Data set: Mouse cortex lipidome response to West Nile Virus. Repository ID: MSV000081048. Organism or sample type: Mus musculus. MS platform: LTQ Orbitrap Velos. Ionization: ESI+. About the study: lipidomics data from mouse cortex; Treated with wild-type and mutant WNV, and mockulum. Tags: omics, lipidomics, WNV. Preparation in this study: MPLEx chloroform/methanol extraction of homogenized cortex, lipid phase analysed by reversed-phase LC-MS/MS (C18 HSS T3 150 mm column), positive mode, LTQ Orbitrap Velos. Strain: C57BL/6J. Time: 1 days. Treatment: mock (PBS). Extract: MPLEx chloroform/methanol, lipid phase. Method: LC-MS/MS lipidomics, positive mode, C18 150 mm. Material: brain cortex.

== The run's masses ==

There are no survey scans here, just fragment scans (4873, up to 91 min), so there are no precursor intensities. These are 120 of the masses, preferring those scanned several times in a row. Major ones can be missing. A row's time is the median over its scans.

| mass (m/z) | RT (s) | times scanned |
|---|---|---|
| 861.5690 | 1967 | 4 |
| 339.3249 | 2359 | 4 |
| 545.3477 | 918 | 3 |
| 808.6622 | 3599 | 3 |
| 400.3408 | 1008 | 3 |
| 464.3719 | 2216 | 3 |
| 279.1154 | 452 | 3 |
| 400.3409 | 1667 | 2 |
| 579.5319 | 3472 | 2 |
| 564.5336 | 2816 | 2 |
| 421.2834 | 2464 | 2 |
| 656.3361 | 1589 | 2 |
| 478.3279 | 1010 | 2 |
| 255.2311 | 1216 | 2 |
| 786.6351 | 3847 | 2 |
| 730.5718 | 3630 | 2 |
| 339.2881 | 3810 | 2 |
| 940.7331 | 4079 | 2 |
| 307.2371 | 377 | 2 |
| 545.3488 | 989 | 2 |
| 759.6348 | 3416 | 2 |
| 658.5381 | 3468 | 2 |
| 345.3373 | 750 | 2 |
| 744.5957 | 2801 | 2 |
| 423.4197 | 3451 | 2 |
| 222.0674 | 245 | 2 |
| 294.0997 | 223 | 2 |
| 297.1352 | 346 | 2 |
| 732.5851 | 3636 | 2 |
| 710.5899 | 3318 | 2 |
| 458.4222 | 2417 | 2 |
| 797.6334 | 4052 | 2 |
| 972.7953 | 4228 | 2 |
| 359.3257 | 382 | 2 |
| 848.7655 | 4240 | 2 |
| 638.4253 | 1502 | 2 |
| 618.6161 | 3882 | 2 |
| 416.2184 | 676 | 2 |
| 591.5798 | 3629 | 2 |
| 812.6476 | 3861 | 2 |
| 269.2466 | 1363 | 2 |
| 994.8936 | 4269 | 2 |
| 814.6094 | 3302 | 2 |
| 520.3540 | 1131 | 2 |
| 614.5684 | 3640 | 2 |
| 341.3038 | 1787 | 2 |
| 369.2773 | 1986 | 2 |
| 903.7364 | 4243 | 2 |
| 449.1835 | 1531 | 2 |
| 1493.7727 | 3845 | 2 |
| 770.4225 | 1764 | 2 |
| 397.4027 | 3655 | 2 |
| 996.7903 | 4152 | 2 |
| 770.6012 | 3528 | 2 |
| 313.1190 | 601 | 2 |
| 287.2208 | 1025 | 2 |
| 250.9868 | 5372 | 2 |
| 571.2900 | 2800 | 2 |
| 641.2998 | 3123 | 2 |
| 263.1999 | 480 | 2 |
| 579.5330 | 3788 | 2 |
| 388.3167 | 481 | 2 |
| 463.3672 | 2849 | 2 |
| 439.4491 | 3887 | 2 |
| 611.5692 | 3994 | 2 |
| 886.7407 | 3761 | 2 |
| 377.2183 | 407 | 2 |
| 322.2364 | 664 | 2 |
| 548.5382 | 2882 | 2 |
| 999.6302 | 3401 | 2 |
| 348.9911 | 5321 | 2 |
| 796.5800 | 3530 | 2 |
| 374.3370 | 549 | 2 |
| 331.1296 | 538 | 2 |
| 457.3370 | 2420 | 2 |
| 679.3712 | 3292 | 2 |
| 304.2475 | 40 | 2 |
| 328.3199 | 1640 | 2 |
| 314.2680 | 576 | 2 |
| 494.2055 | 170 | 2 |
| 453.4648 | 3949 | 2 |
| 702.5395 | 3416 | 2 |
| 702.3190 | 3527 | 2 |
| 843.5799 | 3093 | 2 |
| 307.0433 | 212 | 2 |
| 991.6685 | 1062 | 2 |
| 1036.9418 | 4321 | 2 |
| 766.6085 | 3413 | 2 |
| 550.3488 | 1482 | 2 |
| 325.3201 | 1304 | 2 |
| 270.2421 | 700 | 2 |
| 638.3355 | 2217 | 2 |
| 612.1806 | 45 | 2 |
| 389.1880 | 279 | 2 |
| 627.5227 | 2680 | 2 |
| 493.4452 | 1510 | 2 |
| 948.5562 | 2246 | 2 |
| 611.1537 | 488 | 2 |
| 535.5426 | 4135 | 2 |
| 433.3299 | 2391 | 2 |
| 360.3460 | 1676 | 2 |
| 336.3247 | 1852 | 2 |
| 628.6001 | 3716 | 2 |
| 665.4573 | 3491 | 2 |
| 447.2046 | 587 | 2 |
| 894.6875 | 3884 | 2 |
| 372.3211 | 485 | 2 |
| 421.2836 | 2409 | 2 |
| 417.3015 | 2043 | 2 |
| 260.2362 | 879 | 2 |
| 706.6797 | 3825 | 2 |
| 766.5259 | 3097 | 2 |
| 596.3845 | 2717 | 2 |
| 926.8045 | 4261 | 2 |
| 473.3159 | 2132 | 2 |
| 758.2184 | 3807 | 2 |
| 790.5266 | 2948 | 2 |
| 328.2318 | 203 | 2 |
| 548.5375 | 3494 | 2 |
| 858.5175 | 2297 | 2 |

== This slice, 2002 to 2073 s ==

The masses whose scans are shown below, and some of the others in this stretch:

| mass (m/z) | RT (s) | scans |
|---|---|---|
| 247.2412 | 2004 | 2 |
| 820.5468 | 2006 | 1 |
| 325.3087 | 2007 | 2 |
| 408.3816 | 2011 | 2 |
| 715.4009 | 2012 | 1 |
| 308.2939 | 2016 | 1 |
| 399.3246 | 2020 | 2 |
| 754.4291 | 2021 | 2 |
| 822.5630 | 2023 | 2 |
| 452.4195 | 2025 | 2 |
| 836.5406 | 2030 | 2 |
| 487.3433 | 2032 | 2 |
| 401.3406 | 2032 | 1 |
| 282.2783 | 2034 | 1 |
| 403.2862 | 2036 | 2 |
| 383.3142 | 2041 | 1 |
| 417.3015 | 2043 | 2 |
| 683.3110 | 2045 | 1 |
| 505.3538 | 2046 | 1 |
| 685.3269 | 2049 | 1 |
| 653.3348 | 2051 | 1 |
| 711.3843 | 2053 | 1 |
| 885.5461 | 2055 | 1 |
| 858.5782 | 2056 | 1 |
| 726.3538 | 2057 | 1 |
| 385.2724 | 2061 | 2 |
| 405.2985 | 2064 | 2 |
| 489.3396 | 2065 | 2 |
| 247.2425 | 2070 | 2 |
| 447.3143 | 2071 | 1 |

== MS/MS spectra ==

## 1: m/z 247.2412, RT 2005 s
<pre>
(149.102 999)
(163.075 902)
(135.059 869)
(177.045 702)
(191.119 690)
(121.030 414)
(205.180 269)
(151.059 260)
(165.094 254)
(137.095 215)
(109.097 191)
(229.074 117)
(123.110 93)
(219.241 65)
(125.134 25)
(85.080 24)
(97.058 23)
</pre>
Composition C18H31+; not identified further. A better scan would help confirm this. Some main peaks are unassigned, so the spectrum may be mixed.

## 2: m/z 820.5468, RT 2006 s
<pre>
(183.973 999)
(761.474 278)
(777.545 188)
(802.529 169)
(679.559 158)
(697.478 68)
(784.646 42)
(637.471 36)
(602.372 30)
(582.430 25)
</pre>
Mass differences fit HNCO to 777.545, C3H9N to 761.474. No confident formula. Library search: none.

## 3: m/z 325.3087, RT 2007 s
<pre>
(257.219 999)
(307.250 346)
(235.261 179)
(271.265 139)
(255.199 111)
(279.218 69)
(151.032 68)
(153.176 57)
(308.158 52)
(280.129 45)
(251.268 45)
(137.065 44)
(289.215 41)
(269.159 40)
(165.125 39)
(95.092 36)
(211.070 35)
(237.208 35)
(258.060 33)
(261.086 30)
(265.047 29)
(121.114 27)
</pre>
Ion formula probably C21H41O2+. A better scan would help confirm this. Some main peaks are unassigned, so the spectrum may be mixed.

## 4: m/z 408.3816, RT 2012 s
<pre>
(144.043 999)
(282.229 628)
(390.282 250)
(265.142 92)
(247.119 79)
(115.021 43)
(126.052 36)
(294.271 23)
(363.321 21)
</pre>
Composition C26H50NO2+; not identified further. A better scan would help confirm this. Some main peaks are unassigned, so the spectrum may be mixed.

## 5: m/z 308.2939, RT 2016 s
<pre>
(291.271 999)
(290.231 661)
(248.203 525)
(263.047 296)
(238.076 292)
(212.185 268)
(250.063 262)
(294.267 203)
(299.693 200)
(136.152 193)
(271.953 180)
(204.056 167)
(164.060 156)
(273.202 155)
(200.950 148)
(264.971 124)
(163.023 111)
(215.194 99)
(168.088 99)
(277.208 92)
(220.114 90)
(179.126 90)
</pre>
Ion formula probably C20H38NO+.

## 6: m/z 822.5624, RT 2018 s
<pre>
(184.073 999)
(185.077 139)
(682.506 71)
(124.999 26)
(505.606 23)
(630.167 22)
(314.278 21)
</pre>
Likely the lipid PC 38:6;O (C46H80NO9P, [M+H]+). (p = 0.87).
Peaks:
  m/z 184.073 C5H15NO4P+
  m/z 682.506 C42H68NO6+

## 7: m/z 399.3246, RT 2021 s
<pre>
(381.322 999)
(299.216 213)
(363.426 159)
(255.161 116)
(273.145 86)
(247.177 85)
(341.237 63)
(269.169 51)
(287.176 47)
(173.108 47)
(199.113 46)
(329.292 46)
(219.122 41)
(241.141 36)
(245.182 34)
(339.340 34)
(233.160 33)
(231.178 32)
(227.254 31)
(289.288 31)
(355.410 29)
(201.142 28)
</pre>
Ion formula probably C27H43O2+. A better scan would help confirm this. Some main peaks are unassigned, so the spectrum may be mixed.

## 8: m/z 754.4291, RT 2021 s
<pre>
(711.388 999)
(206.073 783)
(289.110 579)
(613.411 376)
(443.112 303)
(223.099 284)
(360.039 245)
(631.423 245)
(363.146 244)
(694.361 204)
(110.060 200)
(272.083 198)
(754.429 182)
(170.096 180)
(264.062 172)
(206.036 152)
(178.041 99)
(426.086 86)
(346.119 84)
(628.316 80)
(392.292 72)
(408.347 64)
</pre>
Mass differences fit C2H8NO4P to 613.411. Fragments with one fitting formula: 170.096 C12H12N+, 110.060 C6H8NO+. No confident formula. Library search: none.

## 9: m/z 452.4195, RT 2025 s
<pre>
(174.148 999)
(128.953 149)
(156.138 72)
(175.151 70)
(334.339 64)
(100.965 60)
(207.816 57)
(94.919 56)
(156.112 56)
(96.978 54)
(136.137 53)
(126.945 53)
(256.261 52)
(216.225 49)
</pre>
Fragments with one fitting formula: 156.138 C9H18NO+, 156.112 C7H14N3O+. Formula candidates: C27H54N3O2+ 0.09. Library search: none.

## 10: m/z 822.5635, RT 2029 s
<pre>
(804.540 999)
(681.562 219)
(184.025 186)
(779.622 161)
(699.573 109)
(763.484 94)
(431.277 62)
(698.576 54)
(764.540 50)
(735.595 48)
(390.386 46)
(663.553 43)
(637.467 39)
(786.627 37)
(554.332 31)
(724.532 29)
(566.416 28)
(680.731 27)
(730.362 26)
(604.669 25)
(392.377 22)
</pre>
Ion formula probably C46H81NO9P+. A better scan would help confirm this. Some main peaks are unassigned, so the spectrum may be mixed.

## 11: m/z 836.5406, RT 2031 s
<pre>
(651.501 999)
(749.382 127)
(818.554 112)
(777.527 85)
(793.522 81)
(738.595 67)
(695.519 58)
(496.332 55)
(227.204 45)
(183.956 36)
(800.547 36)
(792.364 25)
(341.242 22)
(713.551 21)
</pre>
Ion C46H79NO10P+, likely [M+H]+ of C46H78NO10P; structure open. A better scan would help confirm this. (p = 0.91)

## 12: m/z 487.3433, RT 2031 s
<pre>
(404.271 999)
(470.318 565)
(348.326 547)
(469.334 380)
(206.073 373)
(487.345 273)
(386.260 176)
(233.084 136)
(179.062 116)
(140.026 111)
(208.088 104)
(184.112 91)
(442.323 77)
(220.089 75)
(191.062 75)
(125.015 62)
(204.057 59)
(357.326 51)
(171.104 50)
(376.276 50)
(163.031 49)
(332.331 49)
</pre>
Mass differences fit NH3 to 470.318, H2O to 469.334. Formula candidates: C30H48ClN2O+ 0.49. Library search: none.

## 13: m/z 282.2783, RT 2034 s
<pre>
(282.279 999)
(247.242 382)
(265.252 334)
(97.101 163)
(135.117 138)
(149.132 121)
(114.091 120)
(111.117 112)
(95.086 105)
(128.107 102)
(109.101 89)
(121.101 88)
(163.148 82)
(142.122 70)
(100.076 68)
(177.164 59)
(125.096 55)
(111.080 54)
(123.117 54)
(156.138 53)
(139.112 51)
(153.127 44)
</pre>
A weak lead: FA 18:1 amide, C18H35NO, [M+H]+. (p = 0.50).
Peaks:
  m/z 95.086 C7H11+
  m/z 97.101 C7H13+
  m/z 100.076 C5H10NO+
  m/z 109.101 C8H13+
  m/z 111.080 C7H11O+
  m/z 111.117 C8H15+
  m/z 114.091 C6H12NO+
  m/z 121.101 C9H13+
  m/z 123.117 C9H15+
  m/z 125.096 C8H13O+
  m/z 128.107 C7H14NO+
  m/z 135.117 C10H15+
  m/z 139.112 C9H15O+
  m/z 142.122 C8H16NO+
  m/z 149.132 C11H17+
  m/z 153.127 C10H17O+
  m/z 156.138 C9H18NO+
  m/z 247.242 C18H31+ (loss of H2O + NH3)
  m/z 265.252 C18H33O+ (loss of NH3)
  m/z 282.279 C18H36NO+ (precursor)

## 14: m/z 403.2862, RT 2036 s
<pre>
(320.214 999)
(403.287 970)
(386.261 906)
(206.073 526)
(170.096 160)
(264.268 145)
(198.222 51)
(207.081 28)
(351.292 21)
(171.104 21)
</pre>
Mass differences fit NH3 to 386.261. Formula candidates: C25H40ClN2+ 0.53. Top candidate: [M+H]+ of C25H39ClN2. Assuming C25H40ClN2+: assigned product ions: 386.261 C25H37ClN+, 320.214 C20H31ClN+, 264.268 C18H34N+, 206.073 C12H13ClN+, 198.222 C13H28N+, 170.096 C12H12N+. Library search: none.

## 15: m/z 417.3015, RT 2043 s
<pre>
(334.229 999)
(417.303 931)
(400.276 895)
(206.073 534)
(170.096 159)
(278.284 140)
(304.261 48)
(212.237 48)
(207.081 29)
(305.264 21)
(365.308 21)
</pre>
Mass differences fit NH3 to 400.276. Fragments with one fitting formula: 170.096 C12H12N+. Formula candidates: C26H42ClN2+ 0.36. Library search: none.

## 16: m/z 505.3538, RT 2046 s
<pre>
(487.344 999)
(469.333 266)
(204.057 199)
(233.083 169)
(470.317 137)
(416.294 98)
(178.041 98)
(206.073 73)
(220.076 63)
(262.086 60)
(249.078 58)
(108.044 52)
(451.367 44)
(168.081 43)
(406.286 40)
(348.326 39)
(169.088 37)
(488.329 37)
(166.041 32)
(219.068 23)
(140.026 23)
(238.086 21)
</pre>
Mass differences fit H2O to 487.344, H2O + NH3 to 470.317, 2 H2O to 469.333. Fragments with one fitting formula: 108.044 C6H6NO+. Formula candidates: C30H50ClN2O2+ 0.21. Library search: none.

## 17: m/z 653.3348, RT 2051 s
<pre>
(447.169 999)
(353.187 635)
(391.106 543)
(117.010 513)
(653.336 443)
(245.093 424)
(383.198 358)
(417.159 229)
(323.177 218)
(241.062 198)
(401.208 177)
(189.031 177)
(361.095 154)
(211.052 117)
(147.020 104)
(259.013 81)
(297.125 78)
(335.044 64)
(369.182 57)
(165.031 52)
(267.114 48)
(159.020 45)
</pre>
Ion formula probably C34H55O8P2+. (p = 0.57).
Peaks:
  m/z 147.020 C5H8O3P+
  m/z 159.020 C6H8O3P+
  m/z 165.031 C5H10O4P+
  m/z 189.031 C7H10O4P+
  m/z 211.052 C10H12O3P+
  m/z 241.062 C11H14O4P+
  m/z 245.093 C11H18O4P+
  m/z 259.013 C6H13O7P2+
  m/z 267.114 C14H20O3P+
  m/z 297.125 C15H22O4P+
  m/z 323.177 C18H28O3P+
  m/z 335.044 C12H17O7P2+
  m/z 353.187 C19H30O4P+
  m/z 361.095 C15H23O6P2+
  m/z 369.182 C19H30O5P+
  m/z 383.198 C20H32O5P+
  m/z 391.106 C16H25O7P2+
  m/z 417.159 C19H31O6P2+
  m/z 447.169 C20H33O7P2+
  m/z 653.336 C34H55O8P2+ (precursor)

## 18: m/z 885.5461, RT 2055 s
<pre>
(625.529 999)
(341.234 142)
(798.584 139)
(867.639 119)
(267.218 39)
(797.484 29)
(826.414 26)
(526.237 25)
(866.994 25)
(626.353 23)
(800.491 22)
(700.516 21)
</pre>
A weak lead: PI 38:5, C47H81O13P, [M+H]+. A better scan would help confirm this. (p = 0.69).
Peaks:
  m/z 341.234 C19H33O5+
  m/z 625.529 C38H74O4P+

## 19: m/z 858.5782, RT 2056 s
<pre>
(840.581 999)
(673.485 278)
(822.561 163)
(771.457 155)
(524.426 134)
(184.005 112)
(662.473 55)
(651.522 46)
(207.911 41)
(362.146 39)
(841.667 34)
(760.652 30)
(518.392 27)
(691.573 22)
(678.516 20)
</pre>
Ion formula probably C46H85NO11P+. A better scan would help confirm this.

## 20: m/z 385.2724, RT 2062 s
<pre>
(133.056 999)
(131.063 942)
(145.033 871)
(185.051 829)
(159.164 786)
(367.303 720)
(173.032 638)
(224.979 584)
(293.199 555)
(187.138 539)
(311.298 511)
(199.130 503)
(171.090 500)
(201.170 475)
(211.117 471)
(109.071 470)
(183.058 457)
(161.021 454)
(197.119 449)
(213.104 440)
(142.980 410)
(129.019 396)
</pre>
Composition C25H37O3+; not identified further. A better scan would help confirm this. Some main peaks are unassigned, so the spectrum may be mixed.

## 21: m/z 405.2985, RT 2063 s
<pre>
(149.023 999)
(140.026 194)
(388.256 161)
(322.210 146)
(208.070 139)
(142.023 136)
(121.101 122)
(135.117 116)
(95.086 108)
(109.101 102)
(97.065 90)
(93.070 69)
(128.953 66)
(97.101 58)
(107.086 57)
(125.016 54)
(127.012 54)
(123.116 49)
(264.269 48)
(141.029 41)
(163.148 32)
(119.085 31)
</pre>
Composition C25H41O4+; not identified further. A better scan would help confirm this. (p = 0.94).
Peaks:
  m/z 93.070 C7H9+
  m/z 95.086 C7H11+
  m/z 97.065 C6H9O+
  m/z 97.101 C7H13+
  m/z 107.086 C8H11+
  m/z 109.101 C8H13+
  m/z 121.101 C9H13+
  m/z 123.116 C9H15+
  m/z 135.117 C10H15+
  m/z 149.023 C8H5O3+

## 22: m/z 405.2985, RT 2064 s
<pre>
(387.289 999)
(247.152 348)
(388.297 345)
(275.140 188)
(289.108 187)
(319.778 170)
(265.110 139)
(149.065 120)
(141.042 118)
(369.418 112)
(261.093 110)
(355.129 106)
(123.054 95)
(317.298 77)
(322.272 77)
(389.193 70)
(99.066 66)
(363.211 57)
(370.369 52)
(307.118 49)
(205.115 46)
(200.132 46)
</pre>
Composition C25H41O4+; not identified further.

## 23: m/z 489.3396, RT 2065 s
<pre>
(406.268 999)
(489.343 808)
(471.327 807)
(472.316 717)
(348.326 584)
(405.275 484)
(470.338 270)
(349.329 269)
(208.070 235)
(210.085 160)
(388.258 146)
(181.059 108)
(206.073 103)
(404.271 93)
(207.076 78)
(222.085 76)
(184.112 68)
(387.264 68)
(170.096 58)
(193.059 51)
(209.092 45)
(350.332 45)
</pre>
Mass differences fit NH3 to 472.316. Fragments with one fitting formula: 170.096 C12H12N+. No confident formula. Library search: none.

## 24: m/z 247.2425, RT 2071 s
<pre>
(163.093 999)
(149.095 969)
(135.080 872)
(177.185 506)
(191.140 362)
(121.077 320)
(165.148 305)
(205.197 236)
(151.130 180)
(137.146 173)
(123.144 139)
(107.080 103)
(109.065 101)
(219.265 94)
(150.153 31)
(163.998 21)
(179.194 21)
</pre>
Composition C18H31+; not identified further. A better scan would help confirm this. Some main peaks are unassigned, so the spectrum may be mixed.

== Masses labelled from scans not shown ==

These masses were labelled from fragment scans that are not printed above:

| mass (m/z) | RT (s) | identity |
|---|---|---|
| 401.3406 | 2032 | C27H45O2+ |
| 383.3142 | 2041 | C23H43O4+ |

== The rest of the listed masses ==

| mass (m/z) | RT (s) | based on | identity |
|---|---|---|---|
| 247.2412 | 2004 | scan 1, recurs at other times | probably C18H31+ (the spectrum may be mixed) (perhaps background, or a peak's tail) |
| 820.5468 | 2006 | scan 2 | not assigned |
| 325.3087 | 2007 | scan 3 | tentatively C21H41O2+ (the spectrum may be mixed) |
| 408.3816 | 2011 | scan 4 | probably C26H50NO2+ (the spectrum may be mixed) |
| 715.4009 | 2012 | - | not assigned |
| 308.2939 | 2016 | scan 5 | tentatively C20H38NO+ |
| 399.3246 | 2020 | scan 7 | tentatively C27H43O2+ (the spectrum may be mixed) |
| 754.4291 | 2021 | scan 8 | not assigned |
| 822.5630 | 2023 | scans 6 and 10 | likely PC 38:6;O, C46H80NO9P [M+H]+ |
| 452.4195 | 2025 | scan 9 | not assigned |
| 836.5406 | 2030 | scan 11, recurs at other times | probably C46H78NO10P [M+H]+ (perhaps background, or a peak's tail) |
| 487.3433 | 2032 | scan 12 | not assigned |
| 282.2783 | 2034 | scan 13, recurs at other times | tentatively FA 18:1 amide, C18H35NO [M+H]+, usually a lab contaminant (perhaps background, or a peak's tail) |
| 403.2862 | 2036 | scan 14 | not assigned |
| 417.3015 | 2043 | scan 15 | not assigned |
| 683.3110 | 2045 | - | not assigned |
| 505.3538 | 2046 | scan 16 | not assigned |
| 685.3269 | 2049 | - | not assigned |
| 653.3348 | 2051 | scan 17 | tentatively C34H55O8P2+ |
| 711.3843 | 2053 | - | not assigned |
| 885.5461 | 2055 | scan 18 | tentatively PI 38:5, C47H81O13P [M+H]+ |
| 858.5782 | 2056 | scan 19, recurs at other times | tentatively C46H85NO11P+ (perhaps background, or a peak's tail) |
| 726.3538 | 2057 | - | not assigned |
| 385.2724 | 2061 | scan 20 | probably C25H37O3+ (the spectrum may be mixed) |
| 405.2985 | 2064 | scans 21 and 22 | probably C25H41O4+ |
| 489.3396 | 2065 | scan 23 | not assigned |
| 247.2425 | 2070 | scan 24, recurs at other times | probably C18H31+ (the spectrum may be mixed) (perhaps background, or a peak's tail) |
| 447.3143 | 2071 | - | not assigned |